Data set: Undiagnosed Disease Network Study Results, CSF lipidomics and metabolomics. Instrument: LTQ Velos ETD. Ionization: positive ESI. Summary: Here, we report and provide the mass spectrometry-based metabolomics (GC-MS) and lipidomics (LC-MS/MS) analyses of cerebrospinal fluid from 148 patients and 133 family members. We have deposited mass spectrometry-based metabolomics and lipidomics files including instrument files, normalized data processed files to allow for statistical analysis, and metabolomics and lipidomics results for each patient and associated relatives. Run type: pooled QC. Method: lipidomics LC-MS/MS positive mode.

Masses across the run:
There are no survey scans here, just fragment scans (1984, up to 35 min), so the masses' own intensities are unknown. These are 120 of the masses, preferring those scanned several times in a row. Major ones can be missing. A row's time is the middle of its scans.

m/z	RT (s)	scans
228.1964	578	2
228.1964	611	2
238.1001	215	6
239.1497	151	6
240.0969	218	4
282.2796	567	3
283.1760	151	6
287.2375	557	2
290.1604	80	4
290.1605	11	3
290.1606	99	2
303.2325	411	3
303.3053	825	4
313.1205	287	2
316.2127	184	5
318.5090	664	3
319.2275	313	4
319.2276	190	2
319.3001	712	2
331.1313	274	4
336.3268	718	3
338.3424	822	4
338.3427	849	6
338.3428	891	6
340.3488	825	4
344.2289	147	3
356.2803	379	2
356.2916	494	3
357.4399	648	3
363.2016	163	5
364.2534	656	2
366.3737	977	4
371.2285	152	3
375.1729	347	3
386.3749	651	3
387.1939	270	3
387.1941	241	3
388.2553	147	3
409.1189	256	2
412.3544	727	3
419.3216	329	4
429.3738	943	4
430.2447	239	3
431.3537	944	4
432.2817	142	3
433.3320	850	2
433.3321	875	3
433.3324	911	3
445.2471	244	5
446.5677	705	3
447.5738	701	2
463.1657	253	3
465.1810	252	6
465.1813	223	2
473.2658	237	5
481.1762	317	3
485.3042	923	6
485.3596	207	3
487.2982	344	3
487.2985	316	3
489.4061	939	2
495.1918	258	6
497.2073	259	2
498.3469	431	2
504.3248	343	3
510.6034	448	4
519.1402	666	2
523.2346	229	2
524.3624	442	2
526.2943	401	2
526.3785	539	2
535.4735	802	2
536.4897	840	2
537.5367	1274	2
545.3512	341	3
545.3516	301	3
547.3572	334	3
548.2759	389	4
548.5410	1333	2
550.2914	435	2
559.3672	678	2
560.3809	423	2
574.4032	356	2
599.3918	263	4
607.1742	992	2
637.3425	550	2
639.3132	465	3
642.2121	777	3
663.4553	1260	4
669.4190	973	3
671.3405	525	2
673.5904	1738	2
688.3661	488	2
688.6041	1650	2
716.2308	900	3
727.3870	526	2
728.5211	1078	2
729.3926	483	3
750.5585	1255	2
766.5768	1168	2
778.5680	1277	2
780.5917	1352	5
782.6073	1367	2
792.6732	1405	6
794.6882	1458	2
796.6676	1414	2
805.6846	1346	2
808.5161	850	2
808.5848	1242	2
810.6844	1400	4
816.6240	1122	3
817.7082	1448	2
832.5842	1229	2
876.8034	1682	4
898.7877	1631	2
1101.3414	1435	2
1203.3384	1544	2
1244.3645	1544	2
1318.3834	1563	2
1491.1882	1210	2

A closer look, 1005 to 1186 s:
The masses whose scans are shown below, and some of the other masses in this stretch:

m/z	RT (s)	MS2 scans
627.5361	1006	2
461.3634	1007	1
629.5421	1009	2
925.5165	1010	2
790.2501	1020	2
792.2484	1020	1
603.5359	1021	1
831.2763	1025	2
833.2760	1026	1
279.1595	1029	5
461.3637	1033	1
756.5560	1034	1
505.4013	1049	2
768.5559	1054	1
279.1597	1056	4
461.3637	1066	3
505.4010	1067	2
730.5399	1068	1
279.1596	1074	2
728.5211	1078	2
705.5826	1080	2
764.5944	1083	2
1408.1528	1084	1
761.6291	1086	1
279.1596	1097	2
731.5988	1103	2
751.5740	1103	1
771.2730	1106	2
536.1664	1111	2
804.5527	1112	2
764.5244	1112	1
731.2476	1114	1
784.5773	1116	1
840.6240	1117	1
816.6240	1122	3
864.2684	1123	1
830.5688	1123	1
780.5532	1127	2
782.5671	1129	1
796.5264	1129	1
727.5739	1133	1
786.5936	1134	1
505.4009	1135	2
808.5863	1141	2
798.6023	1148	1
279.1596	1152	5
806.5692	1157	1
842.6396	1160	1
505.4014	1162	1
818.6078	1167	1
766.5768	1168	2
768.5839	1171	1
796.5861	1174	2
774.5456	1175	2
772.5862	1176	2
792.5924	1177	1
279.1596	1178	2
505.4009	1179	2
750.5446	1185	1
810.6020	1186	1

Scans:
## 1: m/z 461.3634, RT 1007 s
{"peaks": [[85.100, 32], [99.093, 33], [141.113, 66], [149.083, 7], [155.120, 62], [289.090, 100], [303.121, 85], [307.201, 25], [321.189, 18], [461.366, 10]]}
Tentative composition C29H49O4+. A better scan would help confirm this. Much of the strong signal is not assigned to this ion.

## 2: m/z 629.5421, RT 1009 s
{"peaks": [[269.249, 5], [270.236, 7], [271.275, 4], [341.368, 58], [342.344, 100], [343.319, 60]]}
Tentative composition C41H71O4+. What was isolated is the M+2 isotope of that ion.

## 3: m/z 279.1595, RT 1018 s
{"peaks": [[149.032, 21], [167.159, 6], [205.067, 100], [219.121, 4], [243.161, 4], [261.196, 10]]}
Tentative composition C16H23O4+. Much of the strong signal is not assigned to this ion.

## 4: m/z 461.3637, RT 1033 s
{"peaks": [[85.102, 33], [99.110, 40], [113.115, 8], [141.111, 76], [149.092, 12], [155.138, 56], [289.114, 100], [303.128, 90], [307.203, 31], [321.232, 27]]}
Tentative composition C29H49O4+. A better scan would help confirm this. Much of the strong signal is not assigned to this ion.

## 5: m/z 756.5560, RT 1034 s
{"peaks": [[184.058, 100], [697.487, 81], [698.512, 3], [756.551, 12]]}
Tentative composition C42H79NO8P+. A better scan would help confirm this.

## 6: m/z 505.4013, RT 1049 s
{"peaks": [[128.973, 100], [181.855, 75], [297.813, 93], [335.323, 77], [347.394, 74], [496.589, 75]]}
Tentative composition C30H53N2O4+. A better scan would help confirm this.

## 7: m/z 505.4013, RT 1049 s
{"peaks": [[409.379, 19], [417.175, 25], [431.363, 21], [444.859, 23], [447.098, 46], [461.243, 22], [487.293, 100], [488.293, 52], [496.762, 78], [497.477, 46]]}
Tentative composition C30H53N2O4+. A better scan would help confirm this.

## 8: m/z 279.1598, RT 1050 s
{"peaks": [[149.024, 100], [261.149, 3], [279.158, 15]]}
Ion C16H23O4+, likely [M+H]+ of C16H22O4; structure open.
Peaks:
  149.024 = C8H5O3+
  279.158 = C16H23O4+ (precursor)
Ranked candidates for C16H22O4 [M+H]+:
  Dibutyl phthalate, CCCCOC(=O)c1ccccc1C(=O)OCCCC 0.30
  Diisobutyl phthalate, CC(C)COC(=O)c1ccccc1C(=O)OCC(C)C 0.05
  Octyl hydrogen phthalate, CCCCCCCCOC(=O)c1ccccc1C(=O)O 0.05
  other 0.60

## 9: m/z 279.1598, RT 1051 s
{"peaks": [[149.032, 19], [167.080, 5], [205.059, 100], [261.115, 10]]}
Tentative composition C16H23O4+. Much of the strong signal is not assigned to this ion.

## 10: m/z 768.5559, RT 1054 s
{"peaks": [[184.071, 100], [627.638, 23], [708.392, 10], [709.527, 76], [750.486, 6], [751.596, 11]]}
Tentative composition C43H79NO8P+.

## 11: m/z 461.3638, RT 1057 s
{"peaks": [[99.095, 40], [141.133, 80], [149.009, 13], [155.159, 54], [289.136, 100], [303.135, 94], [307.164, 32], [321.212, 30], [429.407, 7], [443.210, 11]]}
The ion is C29H49O4+. A better scan would help confirm this. Much of the strong signal is not assigned to this ion.

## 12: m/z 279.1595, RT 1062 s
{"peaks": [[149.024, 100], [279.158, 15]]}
[M+H]+ of C16H22O4; a weak lead is Dibutyl phthalate, CCCCOC(=O)c1ccccc1C(=O)OCCCC or something close to it.
Peaks:
  149.024 = C8H5O3+
  279.158 = C16H23O4+ (precursor)

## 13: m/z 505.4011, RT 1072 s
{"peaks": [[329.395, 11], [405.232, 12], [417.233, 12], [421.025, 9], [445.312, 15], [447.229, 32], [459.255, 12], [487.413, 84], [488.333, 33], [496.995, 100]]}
Tentative composition C30H53N2O4+. A better scan would help confirm this.

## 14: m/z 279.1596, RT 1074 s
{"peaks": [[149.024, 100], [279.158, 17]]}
Ion C16H23O4+, likely [M+H]+ of C16H22O4; structure open. Class: Benzene and substituted derivatives.
Peaks:
  149.024 = C8H5O3+
  279.158 = C16H23O4+ (precursor)

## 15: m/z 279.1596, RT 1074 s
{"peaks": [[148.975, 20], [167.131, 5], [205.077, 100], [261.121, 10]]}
The ion is C16H23O4+. A better scan would help confirm this. Much of the strong signal is not assigned to this ion.

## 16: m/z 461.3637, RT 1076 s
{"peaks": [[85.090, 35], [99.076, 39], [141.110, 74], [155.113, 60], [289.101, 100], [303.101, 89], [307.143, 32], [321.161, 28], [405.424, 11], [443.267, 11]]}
Tentative composition C29H49O4+. A better scan would help confirm this. Much of the strong signal is not assigned to this ion.

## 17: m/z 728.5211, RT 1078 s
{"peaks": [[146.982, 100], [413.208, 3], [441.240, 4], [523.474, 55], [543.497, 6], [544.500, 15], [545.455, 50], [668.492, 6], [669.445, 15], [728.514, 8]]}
Ion C38H76NNaO8P+, likely [M+Na]+ of C38H76NO8P; structure open. Class: Glycerophospholipids.
Peaks:
  146.982 = C2H5NaO4P+
  441.240 = C21H39NaO6P+
  523.474 = C33H63O4+
  545.455 = C33H62NaO4+
  728.514 = C38H76NNaO8P+ (precursor)

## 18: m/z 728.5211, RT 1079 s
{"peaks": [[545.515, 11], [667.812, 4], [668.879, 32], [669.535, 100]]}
The ion is C38H76NNaO8P+. A better scan would help confirm this.

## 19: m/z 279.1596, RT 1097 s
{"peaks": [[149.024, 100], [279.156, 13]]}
[M+H]+ of C16H22O4; a weak lead is Dibutyl phthalate, CCCCOC(=O)c1ccccc1C(=O)OCCCC or something close to it.
Peaks:
  149.024 = C8H5O3+

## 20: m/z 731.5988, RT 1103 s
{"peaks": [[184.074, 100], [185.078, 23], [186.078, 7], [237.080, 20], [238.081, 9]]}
A weak lead: SM 36:2;O2, C41H81N2O6P, [M+H]+. What was isolated is the M+2 isotope of that ion.

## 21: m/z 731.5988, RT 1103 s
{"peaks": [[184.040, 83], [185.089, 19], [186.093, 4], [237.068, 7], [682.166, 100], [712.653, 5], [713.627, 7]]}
Tentative composition C41H82N2O6P+. What was isolated is the M+2 isotope of that ion.

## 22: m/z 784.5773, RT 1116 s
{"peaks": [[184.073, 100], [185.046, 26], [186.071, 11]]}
Tentative composition C44H81NO8P+. What was isolated is the M+2 isotope of that ion.

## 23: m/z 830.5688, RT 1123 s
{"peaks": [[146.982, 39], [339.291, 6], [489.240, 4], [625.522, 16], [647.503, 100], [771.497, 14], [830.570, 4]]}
Ion C46H82NNaO8P+, likely [M+Na]+ of C46H82NO8P; structure open.
Peaks:
  146.982 = C2H5NaO4P+
  339.291 = C21H39O3+
  625.522 = C41H69O4+
  771.497 = C43H73NaO8P+ (C3H9N lost)
  830.570 = C46H82NNaO8P+ (precursor)

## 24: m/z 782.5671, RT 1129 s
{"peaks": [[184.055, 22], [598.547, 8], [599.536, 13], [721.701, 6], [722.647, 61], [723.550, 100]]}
The ion is C42H82NNaO8P+. A better scan would help confirm this.

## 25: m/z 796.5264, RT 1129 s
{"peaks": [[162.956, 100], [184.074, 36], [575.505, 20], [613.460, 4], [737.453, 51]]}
Tentative composition C42H80KNO8P+.
Peaks:
  162.956 = C2H5KO4P+
  575.505 = C37H67O4+
  737.453 = C39H71KO8P+ (C3H9N lost)

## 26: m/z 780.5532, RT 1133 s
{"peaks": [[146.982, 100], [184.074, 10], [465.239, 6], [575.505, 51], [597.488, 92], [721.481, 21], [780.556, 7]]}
Ion C42H80NNaO8P+, likely [M+Na]+ of C42H80NO8P; structure open.
Peaks:
  146.982 = C2H5NaO4P+
  465.239 = C23H39NaO6P+
  575.505 = C37H67O4+
  721.481 = C39H71NaO8P+ (C3H9N lost)
  780.556 = C42H80NNaO8P+ (precursor)

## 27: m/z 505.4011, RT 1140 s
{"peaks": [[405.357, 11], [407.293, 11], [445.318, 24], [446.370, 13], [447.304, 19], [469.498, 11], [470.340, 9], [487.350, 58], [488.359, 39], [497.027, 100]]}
Tentative composition C30H53N2O4+. A better scan would help confirm this.

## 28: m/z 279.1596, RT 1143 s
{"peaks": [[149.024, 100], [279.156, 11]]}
[M+H]+ of C16H22O4; a weak lead is Dibutyl phthalate, CCCCOC(=O)c1ccccc1C(=O)OCCCC or something close to it.
Peaks:
  149.024 = C8H5O3+
Ranked candidates for C16H22O4 [M+H]+:
  Dibutyl phthalate, CCCCOC(=O)c1ccccc1C(=O)OCCCC 0.36
  Octyl hydrogen phthalate, CCCCCCCCOC(=O)c1ccccc1C(=O)O 0.08
  Diisobutyl phthalate, CC(C)COC(=O)c1ccccc1C(=O)OCC(C)C 0.07
  other 0.49

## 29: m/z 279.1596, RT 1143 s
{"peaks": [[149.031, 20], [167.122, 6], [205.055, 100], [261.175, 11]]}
The ion is C16H23O4+. A better scan would help confirm this. Much of the strong signal is not assigned to this ion.

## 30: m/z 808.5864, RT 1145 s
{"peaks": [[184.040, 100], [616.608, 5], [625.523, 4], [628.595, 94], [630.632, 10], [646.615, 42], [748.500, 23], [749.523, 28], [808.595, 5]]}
Likely the lipid PC 38:5 (C46H82NO8P, [M+H]+). A better scan would help confirm this.
Peaks:
  184.040 = C11H6NO2+
  646.615 = C42H80NO3+
  808.595 = C46H83NO8P+ (precursor)

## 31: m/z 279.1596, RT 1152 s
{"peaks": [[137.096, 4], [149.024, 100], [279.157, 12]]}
[M+H]+ of C16H22O4; a weak lead is Dibutyl phthalate, CCCCOC(=O)c1ccccc1C(=O)OCCCC or something close to it.
Peaks:
  137.096 = C9H13O+
  149.024 = C8H5O3+
  279.157 = C16H23O4+ (precursor)

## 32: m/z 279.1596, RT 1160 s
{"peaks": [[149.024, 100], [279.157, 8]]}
[M+H]+ of C16H22O4; a weak lead is Dibutyl phthalate, CCCCOC(=O)c1ccccc1C(=O)OCCCC or something close to it.
Peaks:
  149.024 = C8H5O3+
  279.157 = C16H23O4+ (precursor)

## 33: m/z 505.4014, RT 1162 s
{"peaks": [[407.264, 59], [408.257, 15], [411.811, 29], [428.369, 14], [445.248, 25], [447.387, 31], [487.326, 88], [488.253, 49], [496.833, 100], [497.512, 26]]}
Tentative composition C30H53N2O4+. A better scan would help confirm this.

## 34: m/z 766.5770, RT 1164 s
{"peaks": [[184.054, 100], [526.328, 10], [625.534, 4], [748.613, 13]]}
Tentative composition C44H81NO7P+. A better scan would help confirm this. Much of the strong signal is not assigned to this ion.

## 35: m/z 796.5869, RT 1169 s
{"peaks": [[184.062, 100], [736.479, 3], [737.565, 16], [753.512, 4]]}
Tentative composition C45H83NO8P+. A better scan would help confirm this.

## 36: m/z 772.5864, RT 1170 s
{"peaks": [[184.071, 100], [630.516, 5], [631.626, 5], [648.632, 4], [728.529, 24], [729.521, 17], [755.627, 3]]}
The ion is C43H83NO8P+.

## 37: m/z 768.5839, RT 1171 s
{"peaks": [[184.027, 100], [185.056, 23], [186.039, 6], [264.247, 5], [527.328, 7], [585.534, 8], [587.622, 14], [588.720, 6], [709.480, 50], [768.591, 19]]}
Tentative composition C44H81NO7P+. What was isolated is the M+2 isotope of that ion.

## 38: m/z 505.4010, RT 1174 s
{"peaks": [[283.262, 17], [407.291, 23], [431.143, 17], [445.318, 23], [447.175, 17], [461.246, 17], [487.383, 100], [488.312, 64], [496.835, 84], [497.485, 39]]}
Tentative composition C30H53N2O4+. A better scan would help confirm this.

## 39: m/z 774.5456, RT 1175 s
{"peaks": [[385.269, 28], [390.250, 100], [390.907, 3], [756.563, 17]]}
The ion is C45H77NO7P+. A better scan would help confirm this.

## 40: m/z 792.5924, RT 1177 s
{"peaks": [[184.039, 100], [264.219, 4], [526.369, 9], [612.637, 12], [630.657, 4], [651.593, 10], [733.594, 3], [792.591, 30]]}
A weak lead: PC 38:4, C46H84NO8P, [M+H-H2O]+. A better scan would help confirm this.
Peaks:
  184.039 = C11H6NO2+
  792.591 = C46H83NO7P+ (precursor)

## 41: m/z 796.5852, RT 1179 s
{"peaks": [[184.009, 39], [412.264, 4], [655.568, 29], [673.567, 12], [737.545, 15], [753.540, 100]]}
Tentative composition C45H83NO8P+. A better scan would help confirm this.

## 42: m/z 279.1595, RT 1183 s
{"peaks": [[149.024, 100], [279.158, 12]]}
Ion C16H23O4+, likely [M+H]+ of C16H22O4; structure open.
Peaks:
  149.024 = C8H5O3+
  279.158 = C16H23O4+ (precursor)
Ranked candidates for C16H22O4 [M+H]+:
  Dibutyl phthalate, CCCCOC(=O)c1ccccc1C(=O)OCCCC 0.30
  Diisobutyl phthalate, CC(C)COC(=O)c1ccccc1C(=O)OCC(C)C 0.07
  Octyl hydrogen phthalate, CCCCCCCCOC(=O)c1ccccc1C(=O)O 0.07
  other 0.56

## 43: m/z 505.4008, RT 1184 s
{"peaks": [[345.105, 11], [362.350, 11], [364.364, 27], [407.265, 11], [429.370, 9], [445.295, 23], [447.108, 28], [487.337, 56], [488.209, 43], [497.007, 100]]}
Tentative composition C30H53N2O4+. A better scan would help confirm this.

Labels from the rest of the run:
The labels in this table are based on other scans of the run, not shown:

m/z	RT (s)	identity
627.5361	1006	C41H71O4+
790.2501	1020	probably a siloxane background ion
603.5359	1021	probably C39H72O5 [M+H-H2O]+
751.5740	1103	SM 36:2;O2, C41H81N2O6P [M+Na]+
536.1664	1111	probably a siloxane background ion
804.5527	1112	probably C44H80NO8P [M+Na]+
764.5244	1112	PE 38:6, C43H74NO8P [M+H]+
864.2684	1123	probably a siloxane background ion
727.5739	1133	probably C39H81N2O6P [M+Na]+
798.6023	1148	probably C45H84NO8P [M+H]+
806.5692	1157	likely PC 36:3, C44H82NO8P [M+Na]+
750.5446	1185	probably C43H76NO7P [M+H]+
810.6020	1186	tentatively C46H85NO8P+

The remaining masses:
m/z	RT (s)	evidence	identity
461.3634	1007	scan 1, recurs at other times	tentatively C29H49O4+ (the spectrum may be mixed) (perhaps background, or a peak's tail)
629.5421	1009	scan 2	perhaps an isotope peak of C41H71O4+
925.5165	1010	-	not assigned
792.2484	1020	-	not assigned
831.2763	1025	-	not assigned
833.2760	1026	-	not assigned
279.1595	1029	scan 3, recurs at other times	tentatively C16H23O4+ (the spectrum may be mixed) (perhaps background, or a peak's tail)
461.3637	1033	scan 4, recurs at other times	tentatively C29H49O4+ (the spectrum may be mixed) (perhaps background, or a peak's tail)
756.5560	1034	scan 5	tentatively C42H79NO8P+
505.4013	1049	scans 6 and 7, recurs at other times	tentatively C30H53N2O4+ (perhaps background, or a peak's tail)
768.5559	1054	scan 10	tentatively C43H79NO8P+
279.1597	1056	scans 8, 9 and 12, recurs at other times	tentatively Dibutyl phthalate or an isomer, C16H22O4 [M+H]+, usually a lab contaminant (perhaps background, or a peak's tail)
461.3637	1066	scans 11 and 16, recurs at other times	probably C29H49O4+ (the spectrum may be mixed) (perhaps background, or a peak's tail)
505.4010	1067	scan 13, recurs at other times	tentatively C30H53N2O4+ (perhaps background, or a peak's tail)
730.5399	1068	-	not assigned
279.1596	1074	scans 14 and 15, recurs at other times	probably C16H22O4 [M+H]+ (perhaps background, or a peak's tail)
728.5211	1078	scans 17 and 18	probably C38H76NO8P [M+Na]+
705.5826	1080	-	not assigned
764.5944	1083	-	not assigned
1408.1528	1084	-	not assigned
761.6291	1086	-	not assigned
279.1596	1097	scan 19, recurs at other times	tentatively Dibutyl phthalate or an isomer, C16H22O4 [M+H]+, usually a lab contaminant (perhaps background, or a peak's tail)
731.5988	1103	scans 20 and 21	perhaps an isotope peak of C41H82N2O6P+
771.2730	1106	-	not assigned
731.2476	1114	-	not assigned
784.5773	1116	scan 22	perhaps an isotope peak of C44H81NO8P+
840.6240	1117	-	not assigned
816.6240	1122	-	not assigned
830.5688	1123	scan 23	probably C46H82NO8P [M+Na]+
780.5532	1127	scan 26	probably C42H80NO8P [M+Na]+
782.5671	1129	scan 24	probably C42H82NNaO8P+
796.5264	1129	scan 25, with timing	probably [M+K]+ of the molecule that gives 780.5532 (C42H80NO8P)
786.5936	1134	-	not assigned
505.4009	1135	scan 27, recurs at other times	tentatively C30H53N2O4+ (perhaps background, or a peak's tail)
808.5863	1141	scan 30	likely PC 38:5, C46H82NO8P [M+H]+
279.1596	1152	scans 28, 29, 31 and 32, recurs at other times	tentatively Dibutyl phthalate or an isomer, C16H22O4 [M+H]+, usually a lab contaminant (perhaps background, or a peak's tail)
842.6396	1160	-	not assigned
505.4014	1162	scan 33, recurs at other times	tentatively C30H53N2O4+ (perhaps background, or a peak's tail)
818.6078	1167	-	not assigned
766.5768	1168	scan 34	tentatively C44H81NO7P+ (the spectrum may be mixed)
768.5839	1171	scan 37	perhaps an isotope peak of C44H81NO7P+
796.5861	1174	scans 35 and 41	tentatively C45H83NO8P+
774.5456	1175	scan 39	probably C45H77NO7P+
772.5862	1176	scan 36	probably C43H83NO8P+
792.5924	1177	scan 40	tentatively PC 38:4, C46H84NO8P [M+H-H2O]+
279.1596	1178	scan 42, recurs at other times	probably C16H22O4 [M+H]+ (perhaps background, or a peak's tail)
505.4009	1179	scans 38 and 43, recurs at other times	tentatively C30H53N2O4+ (perhaps background, or a peak's tail)

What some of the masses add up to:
- At 1127 s, 2 masses probably come from one molecule, C42H80NO8P: 780.5532 [M+Na]+ and 796.5264 [M+K]+.